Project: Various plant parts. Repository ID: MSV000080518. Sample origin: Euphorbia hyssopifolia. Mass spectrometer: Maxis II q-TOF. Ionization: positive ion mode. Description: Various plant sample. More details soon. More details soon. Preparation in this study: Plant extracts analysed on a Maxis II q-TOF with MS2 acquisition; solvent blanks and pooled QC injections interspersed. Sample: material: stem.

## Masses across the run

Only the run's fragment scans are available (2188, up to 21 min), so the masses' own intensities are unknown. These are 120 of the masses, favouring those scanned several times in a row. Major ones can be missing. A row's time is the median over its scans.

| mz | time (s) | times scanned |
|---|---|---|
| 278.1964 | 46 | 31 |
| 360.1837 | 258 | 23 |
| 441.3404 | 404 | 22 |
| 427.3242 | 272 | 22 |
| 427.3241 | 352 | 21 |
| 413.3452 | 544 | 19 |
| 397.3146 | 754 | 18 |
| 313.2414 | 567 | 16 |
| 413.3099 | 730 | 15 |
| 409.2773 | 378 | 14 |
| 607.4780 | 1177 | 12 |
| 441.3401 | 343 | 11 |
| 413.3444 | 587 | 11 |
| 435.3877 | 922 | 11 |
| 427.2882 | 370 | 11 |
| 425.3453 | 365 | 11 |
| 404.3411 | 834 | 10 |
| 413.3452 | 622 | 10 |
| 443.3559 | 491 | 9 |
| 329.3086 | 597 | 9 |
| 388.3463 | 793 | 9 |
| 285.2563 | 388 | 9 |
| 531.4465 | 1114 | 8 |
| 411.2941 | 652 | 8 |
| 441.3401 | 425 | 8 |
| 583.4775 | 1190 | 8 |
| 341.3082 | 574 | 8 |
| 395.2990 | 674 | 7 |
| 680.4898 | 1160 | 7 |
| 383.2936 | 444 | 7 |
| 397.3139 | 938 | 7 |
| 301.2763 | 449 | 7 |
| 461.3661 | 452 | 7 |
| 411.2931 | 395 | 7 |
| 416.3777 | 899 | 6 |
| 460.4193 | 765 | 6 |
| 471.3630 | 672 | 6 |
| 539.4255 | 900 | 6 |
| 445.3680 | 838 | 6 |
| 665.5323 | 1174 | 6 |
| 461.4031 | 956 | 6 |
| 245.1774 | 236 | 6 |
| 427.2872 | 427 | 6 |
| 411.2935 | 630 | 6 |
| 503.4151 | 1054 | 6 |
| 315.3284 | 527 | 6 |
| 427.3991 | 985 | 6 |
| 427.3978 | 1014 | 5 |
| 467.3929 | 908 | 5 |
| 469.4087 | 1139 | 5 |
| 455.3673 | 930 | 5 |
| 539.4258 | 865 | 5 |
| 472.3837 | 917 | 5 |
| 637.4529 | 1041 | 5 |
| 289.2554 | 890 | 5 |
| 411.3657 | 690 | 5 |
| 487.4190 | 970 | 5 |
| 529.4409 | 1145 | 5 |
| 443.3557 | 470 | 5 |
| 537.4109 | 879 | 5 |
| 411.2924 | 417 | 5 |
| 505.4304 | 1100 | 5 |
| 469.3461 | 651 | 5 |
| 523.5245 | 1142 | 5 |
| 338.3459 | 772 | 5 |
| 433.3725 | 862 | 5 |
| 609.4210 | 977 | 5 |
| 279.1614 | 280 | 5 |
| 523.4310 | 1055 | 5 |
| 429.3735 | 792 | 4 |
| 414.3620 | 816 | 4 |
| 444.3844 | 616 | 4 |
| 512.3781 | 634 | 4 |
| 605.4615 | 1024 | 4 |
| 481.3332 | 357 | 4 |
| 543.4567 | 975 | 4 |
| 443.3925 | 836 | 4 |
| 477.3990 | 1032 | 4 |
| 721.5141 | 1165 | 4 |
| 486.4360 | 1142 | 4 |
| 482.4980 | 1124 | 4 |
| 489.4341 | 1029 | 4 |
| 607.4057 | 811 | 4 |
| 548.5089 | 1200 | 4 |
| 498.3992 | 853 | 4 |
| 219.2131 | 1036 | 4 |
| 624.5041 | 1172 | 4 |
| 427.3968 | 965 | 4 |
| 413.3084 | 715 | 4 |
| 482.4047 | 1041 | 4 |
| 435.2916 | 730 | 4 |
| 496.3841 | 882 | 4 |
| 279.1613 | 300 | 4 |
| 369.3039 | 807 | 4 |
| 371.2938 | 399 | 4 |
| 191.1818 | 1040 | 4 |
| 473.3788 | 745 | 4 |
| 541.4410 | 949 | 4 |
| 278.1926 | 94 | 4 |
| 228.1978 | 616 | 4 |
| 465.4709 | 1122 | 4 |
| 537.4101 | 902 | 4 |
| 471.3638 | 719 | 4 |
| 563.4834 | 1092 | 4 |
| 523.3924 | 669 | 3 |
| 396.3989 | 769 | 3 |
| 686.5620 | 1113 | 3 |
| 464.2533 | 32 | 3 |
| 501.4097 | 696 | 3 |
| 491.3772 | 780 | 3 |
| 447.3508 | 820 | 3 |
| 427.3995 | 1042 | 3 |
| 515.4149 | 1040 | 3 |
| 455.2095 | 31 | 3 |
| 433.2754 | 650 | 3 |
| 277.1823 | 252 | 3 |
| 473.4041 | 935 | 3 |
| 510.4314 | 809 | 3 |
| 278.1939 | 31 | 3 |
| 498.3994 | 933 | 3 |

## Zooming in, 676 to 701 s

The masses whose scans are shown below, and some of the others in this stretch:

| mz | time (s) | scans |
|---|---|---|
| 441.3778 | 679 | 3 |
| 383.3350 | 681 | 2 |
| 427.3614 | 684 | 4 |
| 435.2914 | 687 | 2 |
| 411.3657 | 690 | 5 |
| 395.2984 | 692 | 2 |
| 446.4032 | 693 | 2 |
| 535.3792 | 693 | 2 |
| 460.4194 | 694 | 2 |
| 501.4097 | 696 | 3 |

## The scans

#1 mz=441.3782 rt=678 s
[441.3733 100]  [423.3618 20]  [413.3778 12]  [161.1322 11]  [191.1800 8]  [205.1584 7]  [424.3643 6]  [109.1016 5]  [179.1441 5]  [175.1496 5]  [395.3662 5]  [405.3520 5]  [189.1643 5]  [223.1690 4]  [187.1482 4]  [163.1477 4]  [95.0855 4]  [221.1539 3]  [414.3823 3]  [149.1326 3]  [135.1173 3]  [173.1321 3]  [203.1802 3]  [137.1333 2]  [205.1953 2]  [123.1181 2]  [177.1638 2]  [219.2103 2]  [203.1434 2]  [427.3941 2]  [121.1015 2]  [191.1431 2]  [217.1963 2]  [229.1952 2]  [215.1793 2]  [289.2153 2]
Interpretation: C30H49O2+; most likely C30H48O2 as [M+H]+. No structure assigned. A better scan would help confirm this. Estimated probability 0.74.
Fragment ions:
- m/z 95.0855 C7H11+
- m/z 109.1016 C8H13+
- m/z 135.1173 C10H15+
- m/z 137.1333 C10H17+
- m/z 161.1322 C12H17+
- m/z 163.1477 C12H19+
- m/z 173.1321 C13H17+
- m/z 175.1496 C13H19+
- m/z 177.1638 C13H21+
- m/z 179.1441 C12H19O+
- m/z 187.1482 C14H19+
- m/z 189.1643 C14H21+
- m/z 191.1431 C13H19O+
- m/z 191.1800 C14H23+
- m/z 203.1434 C14H19O+
- m/z 203.1802 C15H23+
- m/z 205.1584 C14H21O+
- m/z 205.1953 C15H25+
- m/z 215.1793 C16H23+
- m/z 217.1963 C16H25+
- m/z 219.2103 C16H27+
- m/z 221.1539 C14H21O2+
- m/z 223.1690 C14H23O2+
- m/z 229.1952 C17H25+
- m/z 289.2153 C19H29O2+ loss of C11H20
- m/z 395.3662 C29H47+ loss of CH2O2
- m/z 405.3520 C30H45+ loss of 2 H2O
- m/z 413.3778 C29H49O+ loss of CO
- m/z 423.3618 C30H47O+ loss of H2O
- m/z 441.3733 precursor

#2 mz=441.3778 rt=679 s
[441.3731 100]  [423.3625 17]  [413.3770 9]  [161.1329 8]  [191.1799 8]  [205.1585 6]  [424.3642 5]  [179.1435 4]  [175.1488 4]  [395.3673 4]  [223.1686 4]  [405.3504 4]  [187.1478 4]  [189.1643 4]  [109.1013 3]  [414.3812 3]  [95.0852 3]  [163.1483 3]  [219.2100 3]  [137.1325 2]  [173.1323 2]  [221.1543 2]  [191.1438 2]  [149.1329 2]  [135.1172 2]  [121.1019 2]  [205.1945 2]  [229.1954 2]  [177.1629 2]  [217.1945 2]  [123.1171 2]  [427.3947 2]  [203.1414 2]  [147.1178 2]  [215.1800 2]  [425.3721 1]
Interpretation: C30H49O2+; most likely C30H48O2 as [M+H]+. No structure assigned. A better scan would help confirm this. Estimated probability 0.77.
Fragment ions:
- m/z 95.0852 C7H11+
- m/z 109.1013 C8H13+
- m/z 135.1172 C10H15+
- m/z 137.1325 C10H17+
- m/z 161.1329 C12H17+
- m/z 163.1483 C12H19+
- m/z 173.1323 C13H17+
- m/z 175.1488 C13H19+
- m/z 177.1629 C13H21+
- m/z 179.1435 C12H19O+
- m/z 187.1478 C14H19+
- m/z 189.1643 C14H21+
- m/z 191.1438 C13H19O+
- m/z 191.1799 C14H23+
- m/z 203.1414 C14H19O+
- m/z 205.1585 C14H21O+
- m/z 205.1945 C15H25+
- m/z 215.1800 C16H23+
- m/z 217.1945 C16H25+
- m/z 219.2100 C16H27+
- m/z 221.1543 C14H21O2+
- m/z 223.1686 C14H23O2+
- m/z 229.1954 C17H25+
- m/z 395.3673 C29H47+ loss of CH2O2
- m/z 405.3504 C30H45+ loss of 2 H2O
- m/z 413.3770 C29H49O+ loss of CO
- m/z 423.3625 C30H47O+ loss of H2O
- m/z 441.3731 precursor

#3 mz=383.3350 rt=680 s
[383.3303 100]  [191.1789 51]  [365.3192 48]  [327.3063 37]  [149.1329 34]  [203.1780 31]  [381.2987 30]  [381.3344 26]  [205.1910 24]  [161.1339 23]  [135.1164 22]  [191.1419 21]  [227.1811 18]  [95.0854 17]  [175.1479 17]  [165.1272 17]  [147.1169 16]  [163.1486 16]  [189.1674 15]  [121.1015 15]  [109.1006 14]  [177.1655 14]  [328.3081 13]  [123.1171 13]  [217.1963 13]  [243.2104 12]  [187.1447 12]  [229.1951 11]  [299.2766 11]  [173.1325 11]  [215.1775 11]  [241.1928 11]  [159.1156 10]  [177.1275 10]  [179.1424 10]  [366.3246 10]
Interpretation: Composition C27H43O+; not identified further. Estimated probability 0.99.
Fragment ions:
- m/z 95.0854 C7H11+
- m/z 109.1006 C8H13+
- m/z 135.1164 C10H15+
- m/z 159.1156 C12H15+
- m/z 161.1339 C12H17+
- m/z 163.1486 C12H19+
- m/z 165.1272 C11H17O+
- m/z 173.1325 C13H17+
- m/z 175.1479 C13H19+
- m/z 177.1275 C12H17O+
- m/z 177.1655 C13H21+
- m/z 179.1424 C12H19O+
- m/z 191.1419 C13H19O+ loss of C14H24
- m/z 191.1789 C14H23+ loss of C13H20O
- m/z 203.1780 C15H23+ loss of C12H20O
- m/z 215.1775 C16H23+ loss of C11H20O
- m/z 217.1963 C16H25+ loss of C11H18O
- m/z 227.1811 C17H23+ loss of C10H20O
- m/z 229.1951 C17H25+ loss of C10H18O
- m/z 241.1928 C18H25+ loss of C9H18O
- m/z 243.2104 C18H27+ loss of C9H16O
- m/z 299.2766 C22H35+ loss of C5H8O
- m/z 327.3063 C24H39+ loss of C3H4O
- m/z 365.3192 C27H41+ loss of H2O
- m/z 383.3303 precursor

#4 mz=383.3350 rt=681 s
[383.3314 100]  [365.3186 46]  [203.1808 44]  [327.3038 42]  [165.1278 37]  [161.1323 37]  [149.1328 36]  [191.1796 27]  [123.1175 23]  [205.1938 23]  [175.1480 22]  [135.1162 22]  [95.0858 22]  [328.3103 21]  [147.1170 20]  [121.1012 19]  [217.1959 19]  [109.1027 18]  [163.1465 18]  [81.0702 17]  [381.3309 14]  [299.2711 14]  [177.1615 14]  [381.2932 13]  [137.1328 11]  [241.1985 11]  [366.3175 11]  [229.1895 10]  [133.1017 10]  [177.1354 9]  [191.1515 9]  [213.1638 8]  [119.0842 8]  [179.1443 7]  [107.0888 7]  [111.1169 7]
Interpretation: Best ion formula, uncertain: C27H43O+. A better scan would help confirm this. Estimated probability 0.86.
Fragment ions:
- m/z 81.0702 C6H9+
- m/z 95.0858 C7H11+
- m/z 109.1027 C8H13+
- m/z 111.1169 C8H15+
- m/z 119.0842 C9H11+
- m/z 133.1017 C10H13+
- m/z 135.1162 C10H15+
- m/z 137.1328 C10H17+
- m/z 161.1323 C12H17+
- m/z 163.1465 C12H19+
- m/z 165.1278 C11H17O+
- m/z 175.1480 C13H19+
- m/z 179.1443 C12H19O+
- m/z 191.1796 C14H23+ loss of C13H20O
- m/z 203.1808 C15H23+ loss of C12H20O
- m/z 205.1938 C15H25+ loss of C12H18O
- m/z 213.1638 C16H21+ loss of C11H22O
- m/z 217.1959 C16H25+ loss of C11H18O
- m/z 299.2711 C22H35+ loss of C5H8O
- m/z 327.3038 C24H39+ loss of C3H4O
- m/z 365.3186 C27H41+ loss of H2O
- m/z 383.3314 precursor

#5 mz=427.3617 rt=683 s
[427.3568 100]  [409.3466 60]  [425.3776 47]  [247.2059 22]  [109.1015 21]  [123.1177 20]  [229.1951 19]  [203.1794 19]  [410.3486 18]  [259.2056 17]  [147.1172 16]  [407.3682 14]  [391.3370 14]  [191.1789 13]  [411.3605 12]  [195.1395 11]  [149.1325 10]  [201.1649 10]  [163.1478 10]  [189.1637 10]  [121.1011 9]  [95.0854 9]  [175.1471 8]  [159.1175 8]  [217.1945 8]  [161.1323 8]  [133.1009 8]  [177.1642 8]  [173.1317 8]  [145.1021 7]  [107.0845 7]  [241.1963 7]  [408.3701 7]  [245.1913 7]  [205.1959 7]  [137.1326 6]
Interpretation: C29H47O2+; most likely C29H46O2 as [M+H]+. No structure assigned. Estimated probability 0.83.
Fragment ions:
- m/z 95.0854 C7H11+
- m/z 107.0845 C8H11+
- m/z 109.1015 C8H13+
- m/z 133.1009 C10H13+
- m/z 137.1326 C10H17+
- m/z 145.1021 C11H13+
- m/z 159.1175 C12H15+
- m/z 161.1323 C12H17+
- m/z 163.1478 C12H19+
- m/z 173.1317 C13H17+
- m/z 175.1471 C13H19+
- m/z 177.1642 C13H21+
- m/z 189.1637 C14H21+
- m/z 191.1789 C14H23+
- m/z 195.1395 C12H19O2+
- m/z 201.1649 C15H21+
- m/z 203.1794 C15H23+
- m/z 205.1959 C15H25+
- m/z 217.1945 C16H25+
- m/z 229.1951 C17H25+ loss of C12H22O2
- m/z 241.1963 C18H25+ loss of C11H22O2
- m/z 245.1913 C17H25O+ loss of C12H22O
- m/z 247.2059 C17H27O+ loss of C12H20O
- m/z 259.2056 C18H27O+ loss of C11H20O
- m/z 391.3370 C29H43+ loss of 2 H2O
- m/z 409.3466 C29H45O+ loss of H2O
- m/z 427.3568 precursor

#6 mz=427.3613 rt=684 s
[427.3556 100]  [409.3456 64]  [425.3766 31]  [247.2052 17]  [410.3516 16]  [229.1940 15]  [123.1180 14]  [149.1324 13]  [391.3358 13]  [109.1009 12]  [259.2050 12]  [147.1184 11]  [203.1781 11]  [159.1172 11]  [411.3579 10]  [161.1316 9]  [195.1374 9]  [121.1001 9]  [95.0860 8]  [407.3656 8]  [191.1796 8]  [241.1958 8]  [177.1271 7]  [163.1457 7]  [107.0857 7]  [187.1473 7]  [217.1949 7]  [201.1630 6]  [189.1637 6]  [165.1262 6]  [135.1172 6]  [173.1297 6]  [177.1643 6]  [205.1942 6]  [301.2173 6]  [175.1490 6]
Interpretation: C29H47O2+; most likely C29H46O2 as [M+H]+. No structure assigned. Estimated probability 0.83.
Fragment ions:
- m/z 95.0860 C7H11+
- m/z 107.0857 C8H11+
- m/z 109.1009 C8H13+
- m/z 135.1172 C10H15+
- m/z 159.1172 C12H15+
- m/z 161.1316 C12H17+
- m/z 165.1262 C11H17O+
- m/z 175.1490 C13H19+
- m/z 177.1271 C12H17O+
- m/z 177.1643 C13H21+
- m/z 187.1473 C14H19+
- m/z 189.1637 C14H21+
- m/z 191.1796 C14H23+
- m/z 195.1374 C12H19O2+
- m/z 201.1630 C15H21+
- m/z 203.1781 C15H23+
- m/z 205.1942 C15H25+
- m/z 217.1949 C16H25+
- m/z 229.1940 C17H25+ loss of C12H22O2
- m/z 241.1958 C18H25+ loss of C11H22O2
- m/z 247.2052 C17H27O+ loss of C12H20O
- m/z 259.2050 C18H27O+ loss of C11H20O
- m/z 301.2173 C20H29O2+ loss of C9H18
- m/z 391.3358 C29H43+ loss of 2 H2O
- m/z 409.3456 C29H45O+ loss of H2O
- m/z 427.3556 precursor

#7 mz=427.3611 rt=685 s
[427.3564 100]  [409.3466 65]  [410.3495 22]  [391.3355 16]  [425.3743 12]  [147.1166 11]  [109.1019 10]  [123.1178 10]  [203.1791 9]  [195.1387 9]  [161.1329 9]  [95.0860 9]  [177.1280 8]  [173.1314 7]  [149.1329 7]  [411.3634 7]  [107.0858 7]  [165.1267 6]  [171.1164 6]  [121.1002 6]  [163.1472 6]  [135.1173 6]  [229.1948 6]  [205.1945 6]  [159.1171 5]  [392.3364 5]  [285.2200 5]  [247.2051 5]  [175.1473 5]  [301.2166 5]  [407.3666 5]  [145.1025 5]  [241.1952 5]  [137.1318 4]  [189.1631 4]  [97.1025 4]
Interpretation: C29H47O2+; most likely C29H46O2 as [M+H]+. No structure assigned. Estimated probability 0.81.
Fragment ions:
- m/z 95.0860 C7H11+
- m/z 97.1025 C7H13+
- m/z 107.0858 C8H11+
- m/z 109.1019 C8H13+
- m/z 135.1173 C10H15+
- m/z 137.1318 C10H17+
- m/z 145.1025 C11H13+
- m/z 159.1171 C12H15+
- m/z 161.1329 C12H17+
- m/z 163.1472 C12H19+
- m/z 165.1267 C11H17O+
- m/z 171.1164 C13H15+
- m/z 173.1314 C13H17+
- m/z 175.1473 C13H19+
- m/z 177.1280 C12H17O+
- m/z 189.1631 C14H21+
- m/z 195.1387 C12H19O2+
- m/z 203.1791 C15H23+
- m/z 205.1945 C15H25+
- m/z 229.1948 C17H25+ loss of C12H22O2
- m/z 241.1952 C18H25+ loss of C11H22O2
- m/z 247.2051 C17H27O+ loss of C12H20O
- m/z 285.2200 C20H29O+ loss of C9H18O
- m/z 301.2166 C20H29O2+ loss of C9H18
- m/z 391.3355 C29H43+ loss of 2 H2O
- m/z 409.3466 C29H45O+ loss of H2O
- m/z 427.3564 precursor

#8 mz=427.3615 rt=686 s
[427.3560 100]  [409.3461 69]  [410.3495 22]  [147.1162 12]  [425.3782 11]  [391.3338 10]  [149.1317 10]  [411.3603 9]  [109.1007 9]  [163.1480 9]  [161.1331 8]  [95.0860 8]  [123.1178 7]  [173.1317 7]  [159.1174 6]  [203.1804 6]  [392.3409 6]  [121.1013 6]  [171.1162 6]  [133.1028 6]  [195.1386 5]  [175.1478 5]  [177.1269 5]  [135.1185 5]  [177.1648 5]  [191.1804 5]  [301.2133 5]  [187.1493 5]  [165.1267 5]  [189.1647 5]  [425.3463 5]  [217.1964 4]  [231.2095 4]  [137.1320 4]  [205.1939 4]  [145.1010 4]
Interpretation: C29H47O2+; most likely C29H46O2 as [M+H]+. No structure assigned. Estimated probability 0.82.
Fragment ions:
- m/z 95.0860 C7H11+
- m/z 109.1007 C8H13+
- m/z 133.1028 C10H13+
- m/z 135.1185 C10H15+
- m/z 137.1320 C10H17+
- m/z 145.1010 C11H13+
- m/z 159.1174 C12H15+
- m/z 161.1331 C12H17+
- m/z 163.1480 C12H19+
- m/z 165.1267 C11H17O+
- m/z 171.1162 C13H15+
- m/z 173.1317 C13H17+
- m/z 175.1478 C13H19+
- m/z 177.1269 C12H17O+
- m/z 177.1648 C13H21+
- m/z 187.1493 C14H19+
- m/z 189.1647 C14H21+
- m/z 191.1804 C14H23+
- m/z 195.1386 C12H19O2+
- m/z 203.1804 C15H23+
- m/z 205.1939 C15H25+
- m/z 217.1964 C16H25+
- m/z 231.2095 C17H27+ loss of C12H20O2
- m/z 301.2133 C20H29O2+ loss of C9H18
- m/z 391.3338 C29H43+ loss of 2 H2O
- m/z 409.3461 C29H45O+ loss of H2O
- m/z 427.3560 precursor

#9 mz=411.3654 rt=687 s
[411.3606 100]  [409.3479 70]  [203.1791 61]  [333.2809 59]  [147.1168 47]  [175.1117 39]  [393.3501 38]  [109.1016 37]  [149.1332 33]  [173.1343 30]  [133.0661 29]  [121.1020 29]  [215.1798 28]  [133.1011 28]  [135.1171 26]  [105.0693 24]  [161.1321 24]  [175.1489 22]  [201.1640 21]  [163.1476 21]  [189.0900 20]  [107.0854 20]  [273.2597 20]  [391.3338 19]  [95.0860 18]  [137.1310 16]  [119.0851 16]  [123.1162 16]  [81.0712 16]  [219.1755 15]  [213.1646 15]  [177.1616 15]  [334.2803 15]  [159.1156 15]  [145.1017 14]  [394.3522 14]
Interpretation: Composition C29H47O+; not identified further. Estimated probability 1.00.
Fragment ions:
- m/z 81.0712 C6H9+
- m/z 95.0860 C7H11+
- m/z 105.0693 C8H9+
- m/z 107.0854 C8H11+
- m/z 109.1016 C8H13+
- m/z 119.0851 C9H11+
- m/z 133.0661 C9H9O+
- m/z 133.1011 C10H13+
- m/z 135.1171 C10H15+
- m/z 137.1310 C10H17+
- m/z 145.1017 C11H13+
- m/z 159.1156 C12H15+
- m/z 161.1321 C12H17+
- m/z 163.1476 C12H19+
- m/z 173.1343 C13H17+
- m/z 175.1117 C12H15O+
- m/z 175.1489 C13H19+
- m/z 201.1640 C15H21+
- m/z 203.1791 C15H23+
- m/z 213.1646 C16H21+ loss of C13H26O
- m/z 215.1798 C16H23+ loss of C13H24O
- m/z 219.1755 C15H23O+ loss of C14H24
- m/z 273.2597 C20H33+ loss of C9H14O
- m/z 393.3501 C29H45+ loss of H2O
- m/z 411.3606 precursor

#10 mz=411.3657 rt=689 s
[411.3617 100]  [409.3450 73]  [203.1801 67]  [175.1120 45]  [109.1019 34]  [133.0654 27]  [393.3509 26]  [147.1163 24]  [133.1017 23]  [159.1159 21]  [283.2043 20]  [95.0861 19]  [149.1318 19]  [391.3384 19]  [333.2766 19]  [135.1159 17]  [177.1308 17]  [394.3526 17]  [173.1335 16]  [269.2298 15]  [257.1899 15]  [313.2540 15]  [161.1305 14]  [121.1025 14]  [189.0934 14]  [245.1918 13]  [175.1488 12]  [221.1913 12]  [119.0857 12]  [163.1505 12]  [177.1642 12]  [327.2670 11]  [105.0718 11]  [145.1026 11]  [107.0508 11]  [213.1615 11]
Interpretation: Composition C29H47O+; not identified further. Estimated probability 1.00.
Fragment ions:
- m/z 95.0861 C7H11+
- m/z 105.0718 C8H9+
- m/z 107.0508 C7H7O+
- m/z 109.1019 C8H13+
- m/z 119.0857 C9H11+
- m/z 133.0654 C9H9O+
- m/z 133.1017 C10H13+
- m/z 135.1159 C10H15+
- m/z 145.1026 C11H13+
- m/z 159.1159 C12H15+
- m/z 173.1335 C13H17+
- m/z 175.1120 C12H15O+
- m/z 175.1488 C13H19+
- m/z 177.1642 C13H21+
- m/z 203.1801 C15H23+
- m/z 213.1615 C16H21+ loss of C13H26O
- m/z 221.1913 C15H25O+ loss of C14H22
- m/z 245.1918 C17H25O+ loss of C12H22
- m/z 257.1899 C18H25O+ loss of C11H22
- m/z 283.2043 C20H27O+ loss of C9H20
- m/z 313.2540 C22H33O+ loss of C7H14
- m/z 327.2670 C23H35O+ loss of C6H12
- m/z 393.3509 C29H45+ loss of H2O
- m/z 411.3617 precursor

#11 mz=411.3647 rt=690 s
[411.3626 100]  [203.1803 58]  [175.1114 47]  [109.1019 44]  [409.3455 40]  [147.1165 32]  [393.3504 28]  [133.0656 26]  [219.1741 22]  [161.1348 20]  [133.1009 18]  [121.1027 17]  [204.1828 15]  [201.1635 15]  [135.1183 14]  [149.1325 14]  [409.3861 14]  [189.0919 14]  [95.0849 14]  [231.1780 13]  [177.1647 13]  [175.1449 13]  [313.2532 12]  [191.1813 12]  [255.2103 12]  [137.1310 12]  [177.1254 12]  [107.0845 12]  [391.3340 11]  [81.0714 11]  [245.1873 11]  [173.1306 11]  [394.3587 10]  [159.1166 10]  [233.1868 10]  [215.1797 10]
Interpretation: Composition C29H47O+; not identified further. Estimated probability 1.00.
Fragment ions:
- m/z 81.0714 C6H9+
- m/z 95.0849 C7H11+
- m/z 107.0845 C8H11+
- m/z 109.1019 C8H13+
- m/z 133.0656 C9H9O+
- m/z 133.1009 C10H13+
- m/z 135.1183 C10H15+
- m/z 137.1310 C10H17+
- m/z 159.1166 C12H15+
- m/z 173.1306 C13H17+
- m/z 175.1114 C12H15O+
- m/z 177.1254 C12H17O+
- m/z 177.1647 C13H21+
- m/z 191.1813 C14H23+
- m/z 201.1635 C15H21+
- m/z 203.1803 C15H23+
- m/z 215.1797 C16H23+ loss of C13H24O
- m/z 219.1741 C15H23O+ loss of C14H24
- m/z 245.1873 C17H25O+ loss of C12H22
- m/z 255.2103 C19H27+ loss of C10H20O
- m/z 313.2532 C22H33O+ loss of C7H14
- m/z 393.3504 C29H45+ loss of H2O
- m/z 411.3626 precursor

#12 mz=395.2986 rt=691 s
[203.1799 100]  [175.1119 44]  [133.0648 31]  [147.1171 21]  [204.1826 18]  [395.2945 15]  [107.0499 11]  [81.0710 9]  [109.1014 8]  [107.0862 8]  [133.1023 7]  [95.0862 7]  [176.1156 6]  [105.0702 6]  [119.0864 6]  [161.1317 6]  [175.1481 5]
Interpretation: Best ion formula, uncertain: C27H39O2+. Estimated probability 0.53.
Fragment ions:
- m/z 81.0710 C6H9+
- m/z 95.0862 C7H11+
- m/z 105.0702 C8H9+
- m/z 107.0499 C7H7O+
- m/z 107.0862 C8H11+
- m/z 109.1014 C8H13+
- m/z 119.0864 C9H11+
- m/z 133.0648 C9H9O+
- m/z 133.1023 C10H13+
- m/z 161.1317 C12H17+
- m/z 175.1119 C12H15O+
- m/z 175.1481 C13H19+
- m/z 203.1799 C15H23+ loss of C12H16O2
- m/z 395.2945 precursor

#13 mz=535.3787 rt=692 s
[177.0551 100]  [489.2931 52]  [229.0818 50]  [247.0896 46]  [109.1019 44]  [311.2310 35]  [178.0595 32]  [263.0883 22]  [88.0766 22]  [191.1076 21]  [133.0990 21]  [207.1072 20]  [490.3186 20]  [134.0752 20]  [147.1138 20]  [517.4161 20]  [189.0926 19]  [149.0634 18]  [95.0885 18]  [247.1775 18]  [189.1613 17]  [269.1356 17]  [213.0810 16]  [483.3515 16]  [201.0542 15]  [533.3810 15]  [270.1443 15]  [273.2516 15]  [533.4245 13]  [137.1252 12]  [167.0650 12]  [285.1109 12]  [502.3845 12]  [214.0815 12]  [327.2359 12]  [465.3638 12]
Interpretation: Mass differences fit C2H7N to 490.3186. By mass alone: 109.1019 C8H13+, 88.0766 C4H10NO+. No confident formula. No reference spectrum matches.

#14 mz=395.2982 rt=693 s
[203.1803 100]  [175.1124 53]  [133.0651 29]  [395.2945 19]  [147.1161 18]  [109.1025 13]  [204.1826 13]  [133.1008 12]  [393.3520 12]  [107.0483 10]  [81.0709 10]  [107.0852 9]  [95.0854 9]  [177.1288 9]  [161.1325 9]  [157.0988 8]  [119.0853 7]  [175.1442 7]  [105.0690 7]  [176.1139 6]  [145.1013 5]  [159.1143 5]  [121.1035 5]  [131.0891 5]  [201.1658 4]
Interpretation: Best ion formula, uncertain: C27H39O2+. Estimated probability 0.53.
Fragment ions:
- m/z 81.0709 C6H9+
- m/z 95.0854 C7H11+
- m/z 105.0690 C8H9+
- m/z 107.0483 C7H7O+
- m/z 107.0852 C8H11+
- m/z 109.1025 C8H13+
- m/z 119.0853 C9H11+
- m/z 133.0651 C9H9O+
- m/z 133.1008 C10H13+
- m/z 145.1013 C11H13+
- m/z 161.1325 C12H17+
- m/z 175.1124 C12H15O+
- m/z 177.1288 C12H17O+
- m/z 201.1658 C15H21+ loss of C12H18O2
- m/z 203.1803 C15H23+ loss of C12H16O2
- m/z 395.2945 precursor

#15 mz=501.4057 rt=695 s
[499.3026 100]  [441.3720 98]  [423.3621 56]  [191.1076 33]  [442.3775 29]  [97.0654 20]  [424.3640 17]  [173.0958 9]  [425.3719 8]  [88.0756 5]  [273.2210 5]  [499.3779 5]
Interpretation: Mass differences fit C6H6 to 423.3621. By mass alone: 88.0756 C4H10NO+. No confident formula. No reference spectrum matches.

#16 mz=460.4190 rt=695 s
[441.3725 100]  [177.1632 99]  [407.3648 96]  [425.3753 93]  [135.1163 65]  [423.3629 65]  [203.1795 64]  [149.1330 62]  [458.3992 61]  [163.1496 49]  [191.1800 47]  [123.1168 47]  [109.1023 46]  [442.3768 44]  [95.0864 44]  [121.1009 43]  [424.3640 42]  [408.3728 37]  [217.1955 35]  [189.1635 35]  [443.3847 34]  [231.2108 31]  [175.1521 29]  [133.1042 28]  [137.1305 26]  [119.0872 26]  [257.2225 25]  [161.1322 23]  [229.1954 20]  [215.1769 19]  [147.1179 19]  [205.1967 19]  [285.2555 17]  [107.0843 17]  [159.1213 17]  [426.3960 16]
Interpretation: C30H54NO2+; most likely C30H50O2 as [M+NH4]+. No structure assigned. Estimated probability 0.92.
Ranked candidates for C30H50O2 [M+NH4]+:
- diepoxysqualene, CC(=CCCC=C(C)CCC=C(C)CCC1OC1(C)C)CCC=C(C)CCC1OC1(C)C: 10%
- CC(=CCCC=C(C)CCC1OC1(C)C)CCC=C(C)CCC=C(C)CCC1OC1(C)C: 4%
- Lup-20(29)-ene-2alpha,3beta-diol, C=C(C)C1CCC2(C)CCC3(C)C(CCC4C5(C)CC(O)C(O)C(C)(C)C5CCC43C)C12: 3%
- not listed: 83%
Fragment ions:
- m/z 95.0864 C7H11+
- m/z 107.0843 C8H11+
- m/z 109.1023 C8H13+
- m/z 119.0872 C9H11+
- m/z 135.1163 C10H15+
- m/z 161.1322 C12H17+
- m/z 163.1496 C12H19+
- m/z 177.1632 C13H21+
- m/z 189.1635 C14H21+
- m/z 191.1800 C14H23+
- m/z 203.1795 C15H23+
- m/z 205.1967 C15H25+
- m/z 217.1955 C16H25+
- m/z 229.1954 C17H25+
- m/z 231.2108 C17H27+
- m/z 285.2555 C21H33+ loss of C9H21NO2
- m/z 407.3648 C30H47+ loss of 2 H2O + NH3
- m/z 425.3753 C30H49O+ loss of H2O + NH3
- m/z 443.3847 C30H51O2+ loss of NH3

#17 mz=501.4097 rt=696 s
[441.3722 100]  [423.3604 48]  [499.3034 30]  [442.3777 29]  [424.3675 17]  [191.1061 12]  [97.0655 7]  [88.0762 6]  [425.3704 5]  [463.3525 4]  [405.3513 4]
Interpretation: Mass differences fit C6H6 to 423.3604. By mass alone: 88.0762 C4H10NO+. No confident formula. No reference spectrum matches.

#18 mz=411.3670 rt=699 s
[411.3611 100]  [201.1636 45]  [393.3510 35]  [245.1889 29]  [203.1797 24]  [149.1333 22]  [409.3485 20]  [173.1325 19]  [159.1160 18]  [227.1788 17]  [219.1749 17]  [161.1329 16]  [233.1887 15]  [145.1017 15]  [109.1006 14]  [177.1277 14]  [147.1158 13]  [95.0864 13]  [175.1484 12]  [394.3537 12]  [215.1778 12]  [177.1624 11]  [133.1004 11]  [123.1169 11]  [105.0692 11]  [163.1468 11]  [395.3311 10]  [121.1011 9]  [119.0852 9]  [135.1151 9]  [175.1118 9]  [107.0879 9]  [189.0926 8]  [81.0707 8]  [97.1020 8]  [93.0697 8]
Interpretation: C29H47O+; most likely C29H46O as [M+H]+. No structure assigned. Estimated probability 0.72.
Fragment ions:
- m/z 81.0707 C6H9+
- m/z 93.0697 C7H9+
- m/z 95.0864 C7H11+
- m/z 97.1020 C7H13+
- m/z 105.0692 C8H9+
- m/z 109.1006 C8H13+
- m/z 119.0852 C9H11+
- m/z 133.1004 C10H13+
- m/z 135.1151 C10H15+
- m/z 145.1017 C11H13+
- m/z 159.1160 C12H15+
- m/z 161.1329 C12H17+
- m/z 163.1468 C12H19+
- m/z 173.1325 C13H17+
- m/z 175.1118 C12H15O+
- m/z 175.1484 C13H19+
- m/z 177.1277 C12H17O+
- m/z 177.1624 C13H21+
- m/z 201.1636 C15H21+
- m/z 203.1797 C15H23+
- m/z 215.1778 C16H23+ loss of C13H24O
- m/z 219.1749 C15H23O+ loss of C14H24
- m/z 227.1788 C17H23+ loss of C12H24O
- m/z 233.1887 C16H25O+ loss of C13H22
- m/z 245.1889 C17H25O+ loss of C12H22
- m/z 393.3510 C29H45+ loss of H2O
- m/z 395.3311 C28H43O+ loss of CH4
- m/z 411.3611 precursor

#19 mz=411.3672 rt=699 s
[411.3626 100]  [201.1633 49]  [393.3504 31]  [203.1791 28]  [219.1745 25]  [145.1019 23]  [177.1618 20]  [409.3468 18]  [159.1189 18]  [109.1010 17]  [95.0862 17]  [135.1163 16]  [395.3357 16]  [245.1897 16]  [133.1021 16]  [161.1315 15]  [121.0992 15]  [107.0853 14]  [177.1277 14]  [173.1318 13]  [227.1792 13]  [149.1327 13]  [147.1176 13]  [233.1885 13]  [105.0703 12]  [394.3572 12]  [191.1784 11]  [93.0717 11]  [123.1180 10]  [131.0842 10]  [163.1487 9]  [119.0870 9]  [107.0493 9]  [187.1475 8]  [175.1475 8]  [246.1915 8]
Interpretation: Composition C29H47O+; not identified further. A better scan would help confirm this. Estimated probability 0.98.
Fragment ions:
- m/z 93.0717 C7H9+
- m/z 95.0862 C7H11+
- m/z 105.0703 C8H9+
- m/z 107.0493 C7H7O+
- m/z 107.0853 C8H11+
- m/z 109.1010 C8H13+
- m/z 119.0870 C9H11+
- m/z 131.0842 C10H11+
- m/z 133.1021 C10H13+
- m/z 135.1163 C10H15+
- m/z 145.1019 C11H13+
- m/z 161.1315 C12H17+
- m/z 163.1487 C12H19+
- m/z 173.1318 C13H17+
- m/z 175.1475 C13H19+
- m/z 177.1277 C12H17O+
- m/z 177.1618 C13H21+
- m/z 187.1475 C14H19+
- m/z 191.1784 C14H23+
- m/z 201.1633 C15H21+
- m/z 203.1791 C15H23+
- m/z 219.1745 C15H23O+ loss of C14H24
- m/z 227.1792 C17H23+ loss of C12H24O
- m/z 233.1885 C16H25O+ loss of C13H22
- m/z 245.1897 C17H25O+ loss of C12H22
- m/z 393.3504 C29H45+ loss of H2O
- m/z 411.3626 precursor

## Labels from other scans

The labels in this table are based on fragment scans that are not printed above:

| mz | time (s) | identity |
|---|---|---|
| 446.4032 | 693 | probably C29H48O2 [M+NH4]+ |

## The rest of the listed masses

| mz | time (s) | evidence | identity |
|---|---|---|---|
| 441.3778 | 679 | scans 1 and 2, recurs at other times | probably C30H48O2 [M+H]+ (perhaps background, or a peak's tail) |
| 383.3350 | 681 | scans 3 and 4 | C27H43O+ |
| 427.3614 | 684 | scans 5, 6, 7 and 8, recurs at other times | probably C29H46O2 [M+H]+ (perhaps background, or a peak's tail) |
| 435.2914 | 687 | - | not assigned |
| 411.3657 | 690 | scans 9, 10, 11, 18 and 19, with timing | probably [M+H-H2O]+ of the molecule that gives 446.4032 (C29H48O2) |
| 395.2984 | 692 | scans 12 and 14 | tentatively C27H39O2+ |
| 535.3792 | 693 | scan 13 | not assigned |
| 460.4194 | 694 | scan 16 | probably C30H50O2 [M+NH4]+ |
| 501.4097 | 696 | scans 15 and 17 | not assigned |

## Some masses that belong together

- At 693 s, 2 masses probably come from one molecule, C29H48O2: 446.4032 [M+NH4]+ and 411.3657 [M+H-H2O]+.